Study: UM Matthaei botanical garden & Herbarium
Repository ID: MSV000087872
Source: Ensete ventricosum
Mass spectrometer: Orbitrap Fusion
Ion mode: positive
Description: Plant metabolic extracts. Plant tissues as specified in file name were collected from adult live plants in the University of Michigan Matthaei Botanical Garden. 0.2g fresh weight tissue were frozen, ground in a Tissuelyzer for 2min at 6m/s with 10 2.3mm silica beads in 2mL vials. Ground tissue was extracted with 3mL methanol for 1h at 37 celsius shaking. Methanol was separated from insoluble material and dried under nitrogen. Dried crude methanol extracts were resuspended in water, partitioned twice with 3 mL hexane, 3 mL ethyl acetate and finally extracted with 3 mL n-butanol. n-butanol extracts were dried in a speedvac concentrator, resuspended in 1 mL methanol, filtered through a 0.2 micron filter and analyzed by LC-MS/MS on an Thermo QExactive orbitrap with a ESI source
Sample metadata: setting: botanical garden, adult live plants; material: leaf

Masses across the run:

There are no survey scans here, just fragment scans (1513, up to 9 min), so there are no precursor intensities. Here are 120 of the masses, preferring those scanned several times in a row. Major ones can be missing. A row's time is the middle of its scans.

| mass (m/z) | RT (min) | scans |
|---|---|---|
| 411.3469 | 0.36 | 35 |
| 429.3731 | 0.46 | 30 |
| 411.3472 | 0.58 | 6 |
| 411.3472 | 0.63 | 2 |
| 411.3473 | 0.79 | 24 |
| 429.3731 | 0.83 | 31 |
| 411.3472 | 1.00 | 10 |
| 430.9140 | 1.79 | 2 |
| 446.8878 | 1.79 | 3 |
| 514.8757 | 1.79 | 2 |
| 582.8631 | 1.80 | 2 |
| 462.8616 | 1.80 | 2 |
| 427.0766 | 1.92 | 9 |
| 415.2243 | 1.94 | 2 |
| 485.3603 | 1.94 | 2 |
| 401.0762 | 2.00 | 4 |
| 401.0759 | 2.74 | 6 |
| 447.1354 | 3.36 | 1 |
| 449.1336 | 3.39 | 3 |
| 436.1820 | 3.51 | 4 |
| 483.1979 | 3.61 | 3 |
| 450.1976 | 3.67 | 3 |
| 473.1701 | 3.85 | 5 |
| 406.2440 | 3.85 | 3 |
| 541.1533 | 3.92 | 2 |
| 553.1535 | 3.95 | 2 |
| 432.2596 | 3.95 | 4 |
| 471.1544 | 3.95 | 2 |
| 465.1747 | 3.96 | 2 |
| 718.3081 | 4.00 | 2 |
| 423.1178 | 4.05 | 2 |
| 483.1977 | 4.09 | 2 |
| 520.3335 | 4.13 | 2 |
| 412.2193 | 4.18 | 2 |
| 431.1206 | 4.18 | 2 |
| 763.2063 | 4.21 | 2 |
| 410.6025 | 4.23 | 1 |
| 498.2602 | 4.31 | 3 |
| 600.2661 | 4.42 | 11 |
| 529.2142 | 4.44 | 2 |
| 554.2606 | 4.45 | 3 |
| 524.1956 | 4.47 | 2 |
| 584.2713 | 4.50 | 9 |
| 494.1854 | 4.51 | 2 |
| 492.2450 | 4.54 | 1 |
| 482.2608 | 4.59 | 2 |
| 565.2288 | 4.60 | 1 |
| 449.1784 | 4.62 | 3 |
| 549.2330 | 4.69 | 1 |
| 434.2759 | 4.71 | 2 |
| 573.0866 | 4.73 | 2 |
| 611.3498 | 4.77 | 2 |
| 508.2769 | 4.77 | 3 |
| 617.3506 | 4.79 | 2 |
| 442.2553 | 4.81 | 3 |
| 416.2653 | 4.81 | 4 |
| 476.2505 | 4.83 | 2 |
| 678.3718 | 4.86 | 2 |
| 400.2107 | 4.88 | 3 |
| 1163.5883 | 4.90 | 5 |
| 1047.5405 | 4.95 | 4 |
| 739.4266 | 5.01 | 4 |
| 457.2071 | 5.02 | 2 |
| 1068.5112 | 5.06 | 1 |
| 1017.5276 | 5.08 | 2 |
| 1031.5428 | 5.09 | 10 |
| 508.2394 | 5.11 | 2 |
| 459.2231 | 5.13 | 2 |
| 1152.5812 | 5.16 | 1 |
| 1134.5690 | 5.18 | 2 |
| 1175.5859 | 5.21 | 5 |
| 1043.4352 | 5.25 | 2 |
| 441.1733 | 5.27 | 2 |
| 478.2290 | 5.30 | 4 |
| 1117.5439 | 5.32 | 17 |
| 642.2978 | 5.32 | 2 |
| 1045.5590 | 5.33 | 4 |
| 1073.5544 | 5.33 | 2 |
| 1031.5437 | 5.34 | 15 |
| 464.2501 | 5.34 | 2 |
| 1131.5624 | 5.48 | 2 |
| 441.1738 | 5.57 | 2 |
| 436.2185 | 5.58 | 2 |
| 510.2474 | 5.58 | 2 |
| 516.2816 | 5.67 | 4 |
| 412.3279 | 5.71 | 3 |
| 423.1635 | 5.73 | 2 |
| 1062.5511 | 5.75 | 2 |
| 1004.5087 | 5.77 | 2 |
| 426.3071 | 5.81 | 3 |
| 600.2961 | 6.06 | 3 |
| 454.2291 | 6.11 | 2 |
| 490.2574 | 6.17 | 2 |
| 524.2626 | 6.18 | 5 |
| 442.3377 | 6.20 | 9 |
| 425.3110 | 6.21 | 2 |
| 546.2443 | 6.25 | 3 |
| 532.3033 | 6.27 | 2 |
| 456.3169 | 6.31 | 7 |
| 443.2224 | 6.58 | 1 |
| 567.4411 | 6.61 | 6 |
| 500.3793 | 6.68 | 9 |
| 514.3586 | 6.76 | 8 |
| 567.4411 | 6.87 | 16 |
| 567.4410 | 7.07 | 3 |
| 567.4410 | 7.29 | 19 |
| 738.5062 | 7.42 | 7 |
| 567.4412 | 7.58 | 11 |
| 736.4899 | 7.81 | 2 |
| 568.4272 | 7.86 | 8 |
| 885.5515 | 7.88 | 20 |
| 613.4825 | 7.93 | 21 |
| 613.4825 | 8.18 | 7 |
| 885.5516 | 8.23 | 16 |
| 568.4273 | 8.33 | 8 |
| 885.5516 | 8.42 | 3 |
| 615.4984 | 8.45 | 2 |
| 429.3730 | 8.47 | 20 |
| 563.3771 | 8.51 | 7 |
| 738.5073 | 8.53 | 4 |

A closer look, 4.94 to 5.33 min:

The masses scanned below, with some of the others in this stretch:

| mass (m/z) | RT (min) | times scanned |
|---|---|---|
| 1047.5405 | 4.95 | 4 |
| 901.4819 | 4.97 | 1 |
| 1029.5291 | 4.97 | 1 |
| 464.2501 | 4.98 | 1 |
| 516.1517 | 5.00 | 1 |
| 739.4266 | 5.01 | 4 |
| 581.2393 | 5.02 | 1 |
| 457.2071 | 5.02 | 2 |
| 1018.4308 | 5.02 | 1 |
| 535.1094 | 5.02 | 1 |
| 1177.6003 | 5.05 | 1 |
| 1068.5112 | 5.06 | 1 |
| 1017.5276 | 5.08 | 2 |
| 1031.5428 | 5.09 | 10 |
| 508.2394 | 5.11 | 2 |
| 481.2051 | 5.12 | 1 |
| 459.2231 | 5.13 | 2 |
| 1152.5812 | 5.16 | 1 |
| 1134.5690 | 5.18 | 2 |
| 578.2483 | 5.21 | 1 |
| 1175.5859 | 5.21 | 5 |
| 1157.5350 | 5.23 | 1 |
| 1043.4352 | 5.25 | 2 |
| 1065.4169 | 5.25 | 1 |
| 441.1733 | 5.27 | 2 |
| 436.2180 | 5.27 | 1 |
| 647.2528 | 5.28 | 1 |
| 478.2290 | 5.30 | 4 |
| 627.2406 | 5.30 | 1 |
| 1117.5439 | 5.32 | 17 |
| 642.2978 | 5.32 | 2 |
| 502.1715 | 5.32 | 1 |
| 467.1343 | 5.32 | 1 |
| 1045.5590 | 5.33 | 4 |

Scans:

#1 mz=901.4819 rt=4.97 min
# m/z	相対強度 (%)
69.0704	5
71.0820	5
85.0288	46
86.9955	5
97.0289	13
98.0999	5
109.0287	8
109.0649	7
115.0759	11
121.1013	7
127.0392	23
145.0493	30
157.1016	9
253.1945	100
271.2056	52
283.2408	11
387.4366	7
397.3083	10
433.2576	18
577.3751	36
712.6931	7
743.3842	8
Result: The ion is C45H73O18+.
Peak assignments: 743.3842 = C37H59O15+; 577.3751 = C33H53O8+; 433.2576 = C25H37O6+; 397.3083 = C27H41O2+; 283.2408 = C21H31+; 271.2056 = C19H27O+; 253.1945 = C19H25+; 157.1016 = C12H13+; 145.0493 = C6H9O4+; 127.0392 = C6H7O3+; 121.1013 = C9H13+; 115.0759 = C6H11O2+; 109.0649 = C7H9O+; 109.0287 = C6H5O2+; 97.0289 = C5H5O2+; 85.0288 = C4H5O2+; 69.0704 = C5H9+

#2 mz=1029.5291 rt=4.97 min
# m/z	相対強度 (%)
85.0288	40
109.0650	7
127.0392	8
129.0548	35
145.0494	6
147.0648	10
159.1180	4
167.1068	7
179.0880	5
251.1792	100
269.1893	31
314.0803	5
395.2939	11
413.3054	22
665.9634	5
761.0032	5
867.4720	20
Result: The ion is C51H81O21+.
Chance of each structure: CC(CCC1(O)OC2CC3C4=CC=C5CC(OC6OC(CO)C(OC7OC(C)C(O)C(O)C7O)C(O)C6OC6OC(C)C(O)C(O)C6O)CCC5(C)C4CCC3(C)C2C1C)COC1OC(CO)C(O)C(O)C1O as [M+H-H2O]+ (in silico) 0.05; CC1=C(CCC(C)COC2OC(CO)C(O)C(O)C2O)OC2CC3(O)C4CC=C5CC(OC6OC(CO)C(OC7OC(C)C(O)C(O)C7O)C(O)C6OC6OC(C)C(O)C(O)C6O)CCC5(C)C4CCC3(C)C12 as [M+H-H2O]+ (in silico) 0.04; Cc1c(CCC(C)COC2OC(CO)C(O)C(O)C2O)oc2c1C1(C)CCC3C(CC=C4CC(OC5OC(CO)C(OC6OC(C)C(O)C(O)C6O)C(O)C5OC5OC(C)C(O)C(O)C5O)CCC43C)C1C2 as [M+H]+ 0.04; none of these 0.87
Peak assignments: 867.4720 = C45H71O16+; 413.3054 = C27H41O3+; 395.2939 = C27H39O2+; 269.1893 = C19H25O+; 251.1792 = C19H23+; 167.1068 = C10H15O2+; 159.1180 = C12H15+; 147.0648 = C6H11O4+; 145.0494 = C6H9O4+; 129.0548 = C6H9O3+; 127.0392 = C6H7O3+; 109.0650 = C7H9O+; 85.0288 = C4H5O2+

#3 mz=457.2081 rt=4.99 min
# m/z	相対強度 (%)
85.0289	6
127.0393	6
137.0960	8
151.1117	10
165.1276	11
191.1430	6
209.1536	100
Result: The ion is C22H33O10+. Class: Fatty Acyls.
Peak assignments: 209.1536 = C13H21O2+; 191.1430 = C13H19O+; 165.1276 = C11H17O+; 151.1117 = C10H15O+; 137.0960 = C9H13O+; 127.0393 = C6H7O3+; 85.0289 = C4H5O2+

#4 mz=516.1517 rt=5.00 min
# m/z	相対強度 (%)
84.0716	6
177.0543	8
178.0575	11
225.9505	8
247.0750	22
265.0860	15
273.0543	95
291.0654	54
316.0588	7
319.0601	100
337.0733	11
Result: Best ion formula, uncertain: C25H26NO11+.
Chance of each structure for C25H22O11 [M+NH4]+: O=C1OC(C(=O)O)c2cc(O)c(OC3OC(CO)C(O)C(O)C3O)c3c(-c4ccccc4)ccc1c23 0.27; Elenoside, O=C1OCc2c1cc1ccc(O)c(OC3OC(CO)C(O)C(O)C3O)c1c2-c1ccc2c(c1)OCO2 0.24; none of these 0.49
Peak assignments: 319.0601 = C19H11O5+; 291.0654 = C18H11O4+; 265.0860 = C17H13O3+; 247.0750 = C17H11O2+; 177.0543 = C10H9O3+

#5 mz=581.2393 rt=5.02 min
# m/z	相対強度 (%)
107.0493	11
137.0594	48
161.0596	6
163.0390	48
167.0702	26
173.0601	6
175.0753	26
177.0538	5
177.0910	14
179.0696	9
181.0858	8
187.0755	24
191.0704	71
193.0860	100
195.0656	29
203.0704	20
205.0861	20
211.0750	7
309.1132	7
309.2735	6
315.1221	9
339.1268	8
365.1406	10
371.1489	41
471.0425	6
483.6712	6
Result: The ion is C32H37O10+.
Peak assignments: 371.1489 = C21H23O6+; 365.1406 = C22H21O5+; 339.1268 = C13H23O10+; 315.1221 = C18H19O5+; 309.1132 = C19H17O4+; 211.0750 = C14H11O2+; 205.0861 = C12H13O3+; 203.0704 = C12H11O3+; 195.0656 = C10H11O4+; 193.0860 = C11H13O3+; 191.0704 = C11H11O3+; 187.0755 = C12H11O2+; 181.0858 = C10H13O3+; 179.0696 = C10H11O3+; 177.0910 = C11H13O2+; 177.0538 = C10H9O3+; 175.0753 = C11H11O2+; 173.0601 = C11H9O2+; 167.0702 = C9H11O3+; 163.0390 = C9H7O3+; 161.0596 = C10H9O2+; 137.0594 = C8H9O2+; 107.0493 = C7H7O+

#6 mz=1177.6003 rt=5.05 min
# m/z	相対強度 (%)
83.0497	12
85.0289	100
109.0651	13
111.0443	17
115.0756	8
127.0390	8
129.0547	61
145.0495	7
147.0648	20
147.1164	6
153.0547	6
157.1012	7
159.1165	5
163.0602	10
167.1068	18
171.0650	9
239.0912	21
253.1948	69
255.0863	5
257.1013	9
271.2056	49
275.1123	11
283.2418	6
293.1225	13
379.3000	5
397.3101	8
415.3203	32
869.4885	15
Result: The ion is C57H93O25+.
Peak assignments: 869.4885 = C45H73O16+; 415.3203 = C27H43O3+; 397.3101 = C27H41O2+; 379.3000 = C27H39O+; 293.1225 = C12H21O8+; 283.2418 = C21H31+; 275.1123 = C12H19O7+; 271.2056 = C19H27O+; 257.1013 = C12H17O6+; 255.0863 = C12H15O6+; 253.1948 = C19H25+; 239.0912 = C12H15O5+; 171.0650 = C8H11O4+; 167.1068 = C10H15O2+; 163.0602 = C6H11O5+; 159.1165 = C12H15+; 157.1012 = C12H13+; 153.0547 = C8H9O3+; 147.1164 = C11H15+; 147.0648 = C6H11O4+; 145.0495 = C6H9O4+; 129.0547 = C6H9O3+; 127.0390 = C6H7O3+; 115.0756 = C6H11O2+; 111.0443 = C6H7O2+; 109.0651 = C7H9O+; 85.0289 = C4H5O2+; 83.0497 = C5H7O+

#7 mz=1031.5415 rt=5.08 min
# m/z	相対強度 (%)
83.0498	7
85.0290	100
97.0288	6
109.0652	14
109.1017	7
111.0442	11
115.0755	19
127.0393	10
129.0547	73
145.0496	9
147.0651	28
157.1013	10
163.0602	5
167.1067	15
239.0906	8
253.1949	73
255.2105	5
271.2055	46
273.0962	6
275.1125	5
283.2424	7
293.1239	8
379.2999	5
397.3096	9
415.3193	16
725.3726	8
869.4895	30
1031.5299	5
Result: The ion is C51H83O21+.
Peak assignments: 869.4895 = C45H73O16+; 725.3726 = C37H57O14+; 415.3193 = C27H43O3+; 397.3096 = C27H41O2+; 379.2999 = C27H39O+; 293.1239 = C12H21O8+; 283.2424 = C21H31+; 275.1125 = C12H19O7+; 273.0962 = C12H17O7+; 271.2055 = C19H27O+; 255.2105 = C19H27+; 253.1949 = C19H25+; 239.0906 = C12H15O5+; 167.1067 = C10H15O2+; 163.0602 = C6H11O5+; 157.1013 = C12H13+; 147.0651 = C6H11O4+; 145.0496 = C6H9O4+; 129.0547 = C6H9O3+; 127.0393 = C6H7O3+; 115.0755 = C6H11O2+; 111.0442 = C6H7O2+; 109.1017 = C8H13+; 109.0652 = C7H9O+; 97.0288 = C5H5O2+; 85.0290 = C4H5O2+; 83.0498 = C5H7O+

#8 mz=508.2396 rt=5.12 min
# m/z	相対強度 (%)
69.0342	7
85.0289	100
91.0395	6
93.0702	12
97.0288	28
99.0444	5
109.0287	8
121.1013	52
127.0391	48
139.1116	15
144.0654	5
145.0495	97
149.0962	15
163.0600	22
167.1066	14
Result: Likely formula C22H34O12 ([M+NH4]+, ion C22H38NO12+).
Chance of each structure for C22H34O12 [M+NH4]+: jasminoside R, CC1=C(C(=O)OC2OC(COC3OC(CO)C(O)C(O)C3O)C(O)C(O)C2O)C(C)(C)CC=C1 0.21; CCC=CCC=CC=CC(=O)OC1OC(CO)C(O)C(O)C1OC1OC(CO)C(O)C(O)C1O 0.06; none of these 0.73
Peak assignments: 167.1066 = C10H15O2+; 163.0600 = C6H11O5+; 149.0962 = C10H13O+; 145.0495 = C6H9O4+; 139.1116 = C9H15O+; 127.0391 = C6H7O3+; 121.1013 = C9H13+; 109.0287 = C6H5O2+; 99.0444 = C5H7O2+; 97.0288 = C5H5O2+; 93.0702 = C7H9+; 91.0395 = C3H7O3+; 85.0289 = C4H5O2+; 69.0342 = C4H5O+

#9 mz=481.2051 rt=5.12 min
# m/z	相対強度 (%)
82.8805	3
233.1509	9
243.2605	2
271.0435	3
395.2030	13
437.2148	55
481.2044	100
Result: Likely formula C22H34O10 ([M+Na]+, ion C22H34NaO10+).
Chance of each structure for C22H34O10 [M+Na]+: CC1=CC(=O)CC(C)(C)C1CCC(C)OC1OC(COC(=O)CC(=O)O)C(O)C(O)C1O 0.35; none of these 0.65
Peak assignments: 481.2044 = C22H34NaO10+ (precursor); 437.2148 = C21H34NaO8+ (CO2 lost); 395.2030 = C19H32NaO7+ (C3H2O3 lost); 233.1509 = C13H22NaO2+

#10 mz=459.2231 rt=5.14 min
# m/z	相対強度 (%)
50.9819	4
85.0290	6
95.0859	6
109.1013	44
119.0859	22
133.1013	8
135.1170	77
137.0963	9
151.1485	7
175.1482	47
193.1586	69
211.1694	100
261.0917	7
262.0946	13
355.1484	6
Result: Elutes with scan 9, and the two masses fit one molecule, C22H34O10, as [M+Na]+ there and [M+H]+ here. Tentatively CC1=CC(=O)CC(C)(C)C1CCC(C)OC1OC(COC(=O)CC(=O)O)C(O)C(O)C1O or a related isomer (C22H34O10, [M+H]+).
Peak assignments: 211.1694 = C13H23O2+; 193.1586 = C13H21O+; 175.1482 = C13H19+; 151.1485 = C11H19+; 137.0963 = C9H13O+; 135.1170 = C10H15+; 133.1013 = C10H13+; 119.0859 = C9H11+; 109.1013 = C8H13+; 95.0859 = C7H11+; 85.0290 = C4H5O2+

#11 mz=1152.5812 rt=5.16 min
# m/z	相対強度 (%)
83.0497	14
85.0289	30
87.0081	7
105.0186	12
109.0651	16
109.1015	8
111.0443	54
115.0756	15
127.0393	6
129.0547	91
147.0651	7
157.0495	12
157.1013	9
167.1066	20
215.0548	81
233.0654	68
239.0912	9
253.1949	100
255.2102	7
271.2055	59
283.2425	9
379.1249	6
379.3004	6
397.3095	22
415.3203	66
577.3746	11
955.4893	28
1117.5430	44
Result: Best ion formula, uncertain: C54H90NO25+.
Peak assignments: 1117.5430 = C54H85O24+ (H2O + NH3 lost); 955.4893 = C48H75O19+; 415.3203 = C27H43O3+; 397.3095 = C27H41O2+; 379.3004 = C27H39O+; 379.1249 = C15H23O11+; 283.2425 = C21H31+; 271.2055 = C19H27O+; 255.2102 = C19H27+; 253.1949 = C19H25+; 239.0912 = C12H15O5+; 233.0654 = C9H13O7+; 215.0548 = C9H11O6+; 167.1066 = C10H15O2+; 157.1013 = C12H13+; 157.0495 = C7H9O4+; 147.0651 = C6H11O4+; 129.0547 = C6H9O3+; 127.0393 = C6H7O3+; 115.0756 = C6H11O2+; 111.0443 = C6H7O2+; 109.1015 = C8H13+; 109.0651 = C7H9O+; 105.0186 = C3H5O4+; 87.0081 = C3H3O3+; 85.0289 = C4H5O2+; 83.0497 = C5H7O+

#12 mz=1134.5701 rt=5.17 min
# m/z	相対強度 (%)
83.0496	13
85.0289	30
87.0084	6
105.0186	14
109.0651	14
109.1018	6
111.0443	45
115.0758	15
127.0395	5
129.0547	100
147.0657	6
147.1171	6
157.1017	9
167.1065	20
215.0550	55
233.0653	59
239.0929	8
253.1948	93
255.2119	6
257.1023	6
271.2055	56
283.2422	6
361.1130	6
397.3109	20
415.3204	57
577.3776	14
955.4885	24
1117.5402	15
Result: Likely formula C54H84O24 ([M+NH4]+, ion C54H88NO24+).
Peak assignments: 1117.5402 = C54H85O24+ (NH3 lost); 955.4885 = C48H75O19+; 415.3204 = C27H43O3+; 397.3109 = C27H41O2+; 361.1130 = C15H21O10+; 283.2422 = C21H31+; 271.2055 = C19H27O+; 257.1023 = C12H17O6+; 255.2119 = C19H27+; 253.1948 = C19H25+; 239.0929 = C12H15O5+; 233.0653 = C9H13O7+; 215.0550 = C9H11O6+; 167.1065 = C10H15O2+; 157.1017 = C12H13+; 147.1171 = C11H15+; 147.0657 = C6H11O4+; 129.0547 = C6H9O3+; 127.0395 = C6H7O3+; 115.0758 = C6H11O2+; 111.0443 = C6H7O2+; 109.1018 = C8H13+; 109.0651 = C7H9O+; 105.0186 = C3H5O4+; 87.0084 = C3H3O3+; 85.0289 = C4H5O2+; 83.0496 = C5H7O+

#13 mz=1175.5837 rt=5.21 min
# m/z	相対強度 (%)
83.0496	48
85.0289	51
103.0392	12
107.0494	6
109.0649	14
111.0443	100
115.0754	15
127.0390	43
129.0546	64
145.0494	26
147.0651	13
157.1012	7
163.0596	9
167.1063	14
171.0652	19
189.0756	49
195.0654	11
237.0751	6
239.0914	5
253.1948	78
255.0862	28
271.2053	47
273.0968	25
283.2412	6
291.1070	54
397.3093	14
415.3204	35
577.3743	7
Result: The ion is C57H91O25+.
Peak assignments: 415.3204 = C27H43O3+; 397.3093 = C27H41O2+; 291.1070 = C12H19O8+; 283.2412 = C21H31+; 273.0968 = C12H17O7+; 271.2053 = C19H27O+; 255.0862 = C12H15O6+; 253.1948 = C19H25+; 239.0914 = C12H15O5+; 237.0751 = C12H13O5+; 195.0654 = C10H11O4+; 189.0756 = C8H13O5+; 171.0652 = C8H11O4+; 167.1063 = C10H15O2+; 163.0596 = C6H11O5+; 157.1012 = C12H13+; 147.0651 = C6H11O4+; 145.0494 = C6H9O4+; 129.0546 = C6H9O3+; 127.0390 = C6H7O3+; 115.0754 = C6H11O2+; 111.0443 = C6H7O2+; 109.0649 = C7H9O+; 107.0494 = C7H7O+; 103.0392 = C4H7O3+; 85.0289 = C4H5O2+; 83.0496 = C5H7O+

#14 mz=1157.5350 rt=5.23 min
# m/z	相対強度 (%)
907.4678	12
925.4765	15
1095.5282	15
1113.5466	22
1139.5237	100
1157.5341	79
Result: Tentatively CC(=O)OC1C(O)C(OC2C(OC(=O)C34CCC(C)(C)CC3C3=CCC5C6(C)CC(O)C(OC7OC(CO)C(O)C(O)C7O)C(CO)(CO)C6CCC5(C)C3(C)CC4O)OCC(O)C2O)OC(C)C1OC1OCC(O)C(O)C1O or a related isomer (C54H86O25, [M+Na]+). Another ion of the same compound would help confirm this.
Peak assignments: 1157.5341 = C54H86NaO25+ (precursor); 1139.5237 = C54H84NaO24+ (H2O lost); 1113.5466 = C53H86NaO23+ (CO2 lost); 1095.5282 = C51H83O25+ (C3H3Na lost)

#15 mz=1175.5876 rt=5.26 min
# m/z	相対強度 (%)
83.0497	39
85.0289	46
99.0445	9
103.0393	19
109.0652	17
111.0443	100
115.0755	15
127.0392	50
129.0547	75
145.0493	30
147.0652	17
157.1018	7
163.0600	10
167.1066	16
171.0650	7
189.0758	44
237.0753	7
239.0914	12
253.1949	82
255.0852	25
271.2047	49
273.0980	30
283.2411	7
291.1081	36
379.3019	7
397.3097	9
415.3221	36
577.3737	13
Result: Likely formula C57H90O25 ([M+H]+, ion C57H91O25+).
Peak assignments: 415.3221 = C27H43O3+; 397.3097 = C27H41O2+; 379.3019 = C27H39O+; 291.1081 = C12H19O8+; 283.2411 = C21H31+; 273.0980 = C12H17O7+; 271.2047 = C19H27O+; 255.0852 = C12H15O6+; 253.1949 = C19H25+; 239.0914 = C12H15O5+; 237.0753 = C12H13O5+; 189.0758 = C8H13O5+; 171.0650 = C8H11O4+; 167.1066 = C10H15O2+; 163.0600 = C6H11O5+; 157.1018 = C12H13+; 147.0652 = C6H11O4+; 145.0493 = C6H9O4+; 129.0547 = C6H9O3+; 127.0392 = C6H7O3+; 115.0755 = C6H11O2+; 111.0443 = C6H7O2+; 109.0652 = C7H9O+; 103.0393 = C4H7O3+; 99.0445 = C5H7O2+; 85.0289 = C4H5O2+; 83.0497 = C5H7O+

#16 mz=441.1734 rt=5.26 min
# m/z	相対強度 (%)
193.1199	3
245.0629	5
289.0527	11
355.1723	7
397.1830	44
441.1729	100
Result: Likely formula C19H30O10 ([M+Na]+, ion C19H30NaO10+).
Peak assignments: 441.1729 = C19H30NaO10+ (precursor); 397.1830 = C18H30NaO8+ (CO2 lost); 355.1723 = C16H28NaO7+ (C3H2O3 lost); 289.0527 = C9H14NaO9+; 245.0629 = C8H14NaO7+; 193.1199 = C10H18NaO2+

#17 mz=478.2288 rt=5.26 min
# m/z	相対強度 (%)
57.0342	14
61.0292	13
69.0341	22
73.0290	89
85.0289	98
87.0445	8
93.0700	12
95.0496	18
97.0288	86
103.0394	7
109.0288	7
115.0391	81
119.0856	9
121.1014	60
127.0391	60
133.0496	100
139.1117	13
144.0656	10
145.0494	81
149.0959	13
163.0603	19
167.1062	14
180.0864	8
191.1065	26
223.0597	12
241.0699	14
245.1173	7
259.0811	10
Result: Likely formula C21H32O11 ([M+NH4]+, ion C21H36NO11+).
Chance of each structure for C21H32O11 [M+NH4]+: CC1(C)C2CC=C(C(=O)OC3OC(COC4OCC(O)C(O)C4O)C(O)C(O)C3O)C1C2 0.21; C=C(C)C1CC=C(C(=O)OC2OC(COC3OCC(O)C(O)C3O)C(O)C(O)C2O)CC1 0.09; none of these 0.70
Peak assignments: 259.0811 = C11H15O7+; 245.1173 = C15H17O3+; 241.0699 = C11H13O6+; 223.0597 = C11H11O5+; 191.1065 = C12H15O2+; 180.0864 = C6H14NO5+; 167.1062 = C10H15O2+; 163.0603 = C6H11O5+; 149.0959 = C10H13O+; 145.0494 = C6H9O4+; 139.1117 = C9H15O+; 133.0496 = C5H9O4+; 127.0391 = C6H7O3+; 121.1014 = C9H13+; 119.0856 = C9H11+; 115.0391 = C5H7O3+; 109.0288 = C6H5O2+; 103.0394 = C4H7O3+; 97.0288 = C5H5O2+; 95.0496 = C6H7O+; 93.0700 = C7H9+; 87.0445 = C4H7O2+; 85.0289 = C4H5O2+; 73.0290 = C3H5O2+; 69.0341 = C4H5O+; 61.0292 = C2H5O2+; 57.0342 = C3H5O+

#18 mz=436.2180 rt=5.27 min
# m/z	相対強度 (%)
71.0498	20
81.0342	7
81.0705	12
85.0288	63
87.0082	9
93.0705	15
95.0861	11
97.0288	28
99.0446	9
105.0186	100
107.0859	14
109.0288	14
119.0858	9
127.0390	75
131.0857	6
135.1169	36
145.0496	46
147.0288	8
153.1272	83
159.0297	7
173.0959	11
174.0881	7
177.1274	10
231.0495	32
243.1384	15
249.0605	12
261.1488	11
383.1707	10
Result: Elutes with scan 16, and the two masses fit one molecule, C19H30O10, as [M+Na]+ there and [M+NH4]+ here. The ion is then C19H34NO10+.
Peak assignments: 383.1707 = C19H27O8+ (2 H2O + NH3 lost); 261.1488 = C16H21O3+; 249.0605 = C9H13O8+; 243.1384 = C16H19O2+; 231.0495 = C9H11O7+; 177.1274 = C12H17O+; 173.0959 = C12H13O+; 159.0297 = C6H7O5+; 153.1272 = C10H17O+; 147.0288 = C5H7O5+; 145.0496 = C6H9O4+; 135.1169 = C10H15+; 131.0857 = C10H11+; 127.0390 = C6H7O3+; 119.0858 = C9H11+; 109.0288 = C6H5O2+; 107.0859 = C8H11+; 105.0186 = C3H5O4+; 99.0446 = C5H7O2+; 97.0288 = C5H5O2+; 95.0861 = C7H11+; 93.0705 = C7H9+; 87.0082 = C3H3O3+; 85.0288 = C4H5O2+; 81.0705 = C6H9+; 81.0342 = C5H5O+; 71.0498 = C4H7O+

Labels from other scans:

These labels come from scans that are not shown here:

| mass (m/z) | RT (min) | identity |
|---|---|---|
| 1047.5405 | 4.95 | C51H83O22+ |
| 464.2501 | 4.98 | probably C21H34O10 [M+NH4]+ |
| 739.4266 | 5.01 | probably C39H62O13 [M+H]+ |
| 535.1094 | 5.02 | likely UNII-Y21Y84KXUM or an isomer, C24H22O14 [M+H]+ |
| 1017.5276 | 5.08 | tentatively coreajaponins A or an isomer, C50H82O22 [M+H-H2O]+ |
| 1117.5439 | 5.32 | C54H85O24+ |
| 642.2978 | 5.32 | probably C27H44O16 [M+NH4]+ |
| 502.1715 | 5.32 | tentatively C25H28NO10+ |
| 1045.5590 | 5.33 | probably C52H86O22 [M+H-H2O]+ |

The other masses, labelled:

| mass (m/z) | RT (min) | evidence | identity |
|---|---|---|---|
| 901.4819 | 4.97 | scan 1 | C45H73O18+ |
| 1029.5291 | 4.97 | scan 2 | C51H81O21+ |
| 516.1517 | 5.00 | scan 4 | tentatively C25H26NO11+ |
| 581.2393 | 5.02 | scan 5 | C32H37O10+ |
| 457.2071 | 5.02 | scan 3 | C22H33O10+ |
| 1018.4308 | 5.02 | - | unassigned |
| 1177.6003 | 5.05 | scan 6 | C57H93O25+ |
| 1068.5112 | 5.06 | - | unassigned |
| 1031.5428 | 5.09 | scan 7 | C51H83O21+ |
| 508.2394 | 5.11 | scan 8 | probably C22H34O12 [M+NH4]+ |
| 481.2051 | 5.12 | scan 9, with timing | probably [M+Na]+ of the molecule that gives 459.2231 (C22H34O10) |
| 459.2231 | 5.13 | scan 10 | tentatively CC1=CC(=O)CC(C)(C)C1CCC(C)OC1OC(COC(=O)CC(=O)O)C(O)C(O)C1O or an isomer, C22H34O10 [M+H]+ |
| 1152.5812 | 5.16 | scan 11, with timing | probably [M+NH4]+ of the molecule that gives 1157.5350 (C54H86O25) |
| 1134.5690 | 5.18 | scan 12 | probably C54H84O24 [M+NH4]+ |
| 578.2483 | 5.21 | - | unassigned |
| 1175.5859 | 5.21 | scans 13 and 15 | probably C57H90O25 [M+H]+ |
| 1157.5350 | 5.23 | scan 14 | tentatively CC(=O)OC1C(O)C(OC2C(OC(=O)C34CCC(C)(C)CC3C3=CCC5C6(C)CC(O)C(OC7OC(CO)C(O)C(O)C7O)C(CO)(CO)C6CCC5(C)C3(C)CC4O)OCC(O)C2O)OC(C)C1OC1OCC(O)C(O)C1O or an isomer, C54H86O25 [M+Na]+ |
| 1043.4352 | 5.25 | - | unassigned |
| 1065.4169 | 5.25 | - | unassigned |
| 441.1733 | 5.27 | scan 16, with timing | probably [M+Na]+ of the molecule that gives 436.2180 (C19H30O10) |
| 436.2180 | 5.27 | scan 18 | probably C19H30O10 [M+NH4]+ |
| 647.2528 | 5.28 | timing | probably [M+Na]+ of the molecule that gives 642.2978 (C27H44O16) |
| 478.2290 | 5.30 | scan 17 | probably C21H32O11 [M+NH4]+ |
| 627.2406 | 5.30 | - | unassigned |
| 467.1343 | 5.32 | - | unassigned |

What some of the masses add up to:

- At 5.13 min, 2 masses probably come from one molecule, tentatively CC1=CC(=O)CC(C)(C)C1CCC(C)OC1OC(COC(=O)CC(=O)O)C(O)C(O)C1O or an isomer (C22H34O10): 459.2231 [M+H]+ and 481.2051 [M+Na]+.
- At 5.23 min, 2 masses probably come from one molecule, tentatively CC(=O)OC1C(O)C(OC2C(OC(=O)C34CCC(C)(C)CC3C3=CCC5C6(C)CC(O)C(OC7OC(CO)C(O)C(O)C7O)C(CO)(CO)C6CCC5(C)C3(C)CC4O)OCC(O)C2O)OC(C)C1OC1OCC(O)C(O)C1O or an isomer (C54H86O25): 1157.5350 [M+Na]+ and 1152.5812 [M+NH4]+.
- At 5.27 min, 2 masses probably come from one molecule, C19H30O10: 436.2180 [M+NH4]+ and 441.1733 [M+Na]+.
- At 5.32 min, 2 masses probably come from one molecule, C27H44O16: 642.2978 [M+NH4]+ and 647.2528 [M+Na]+.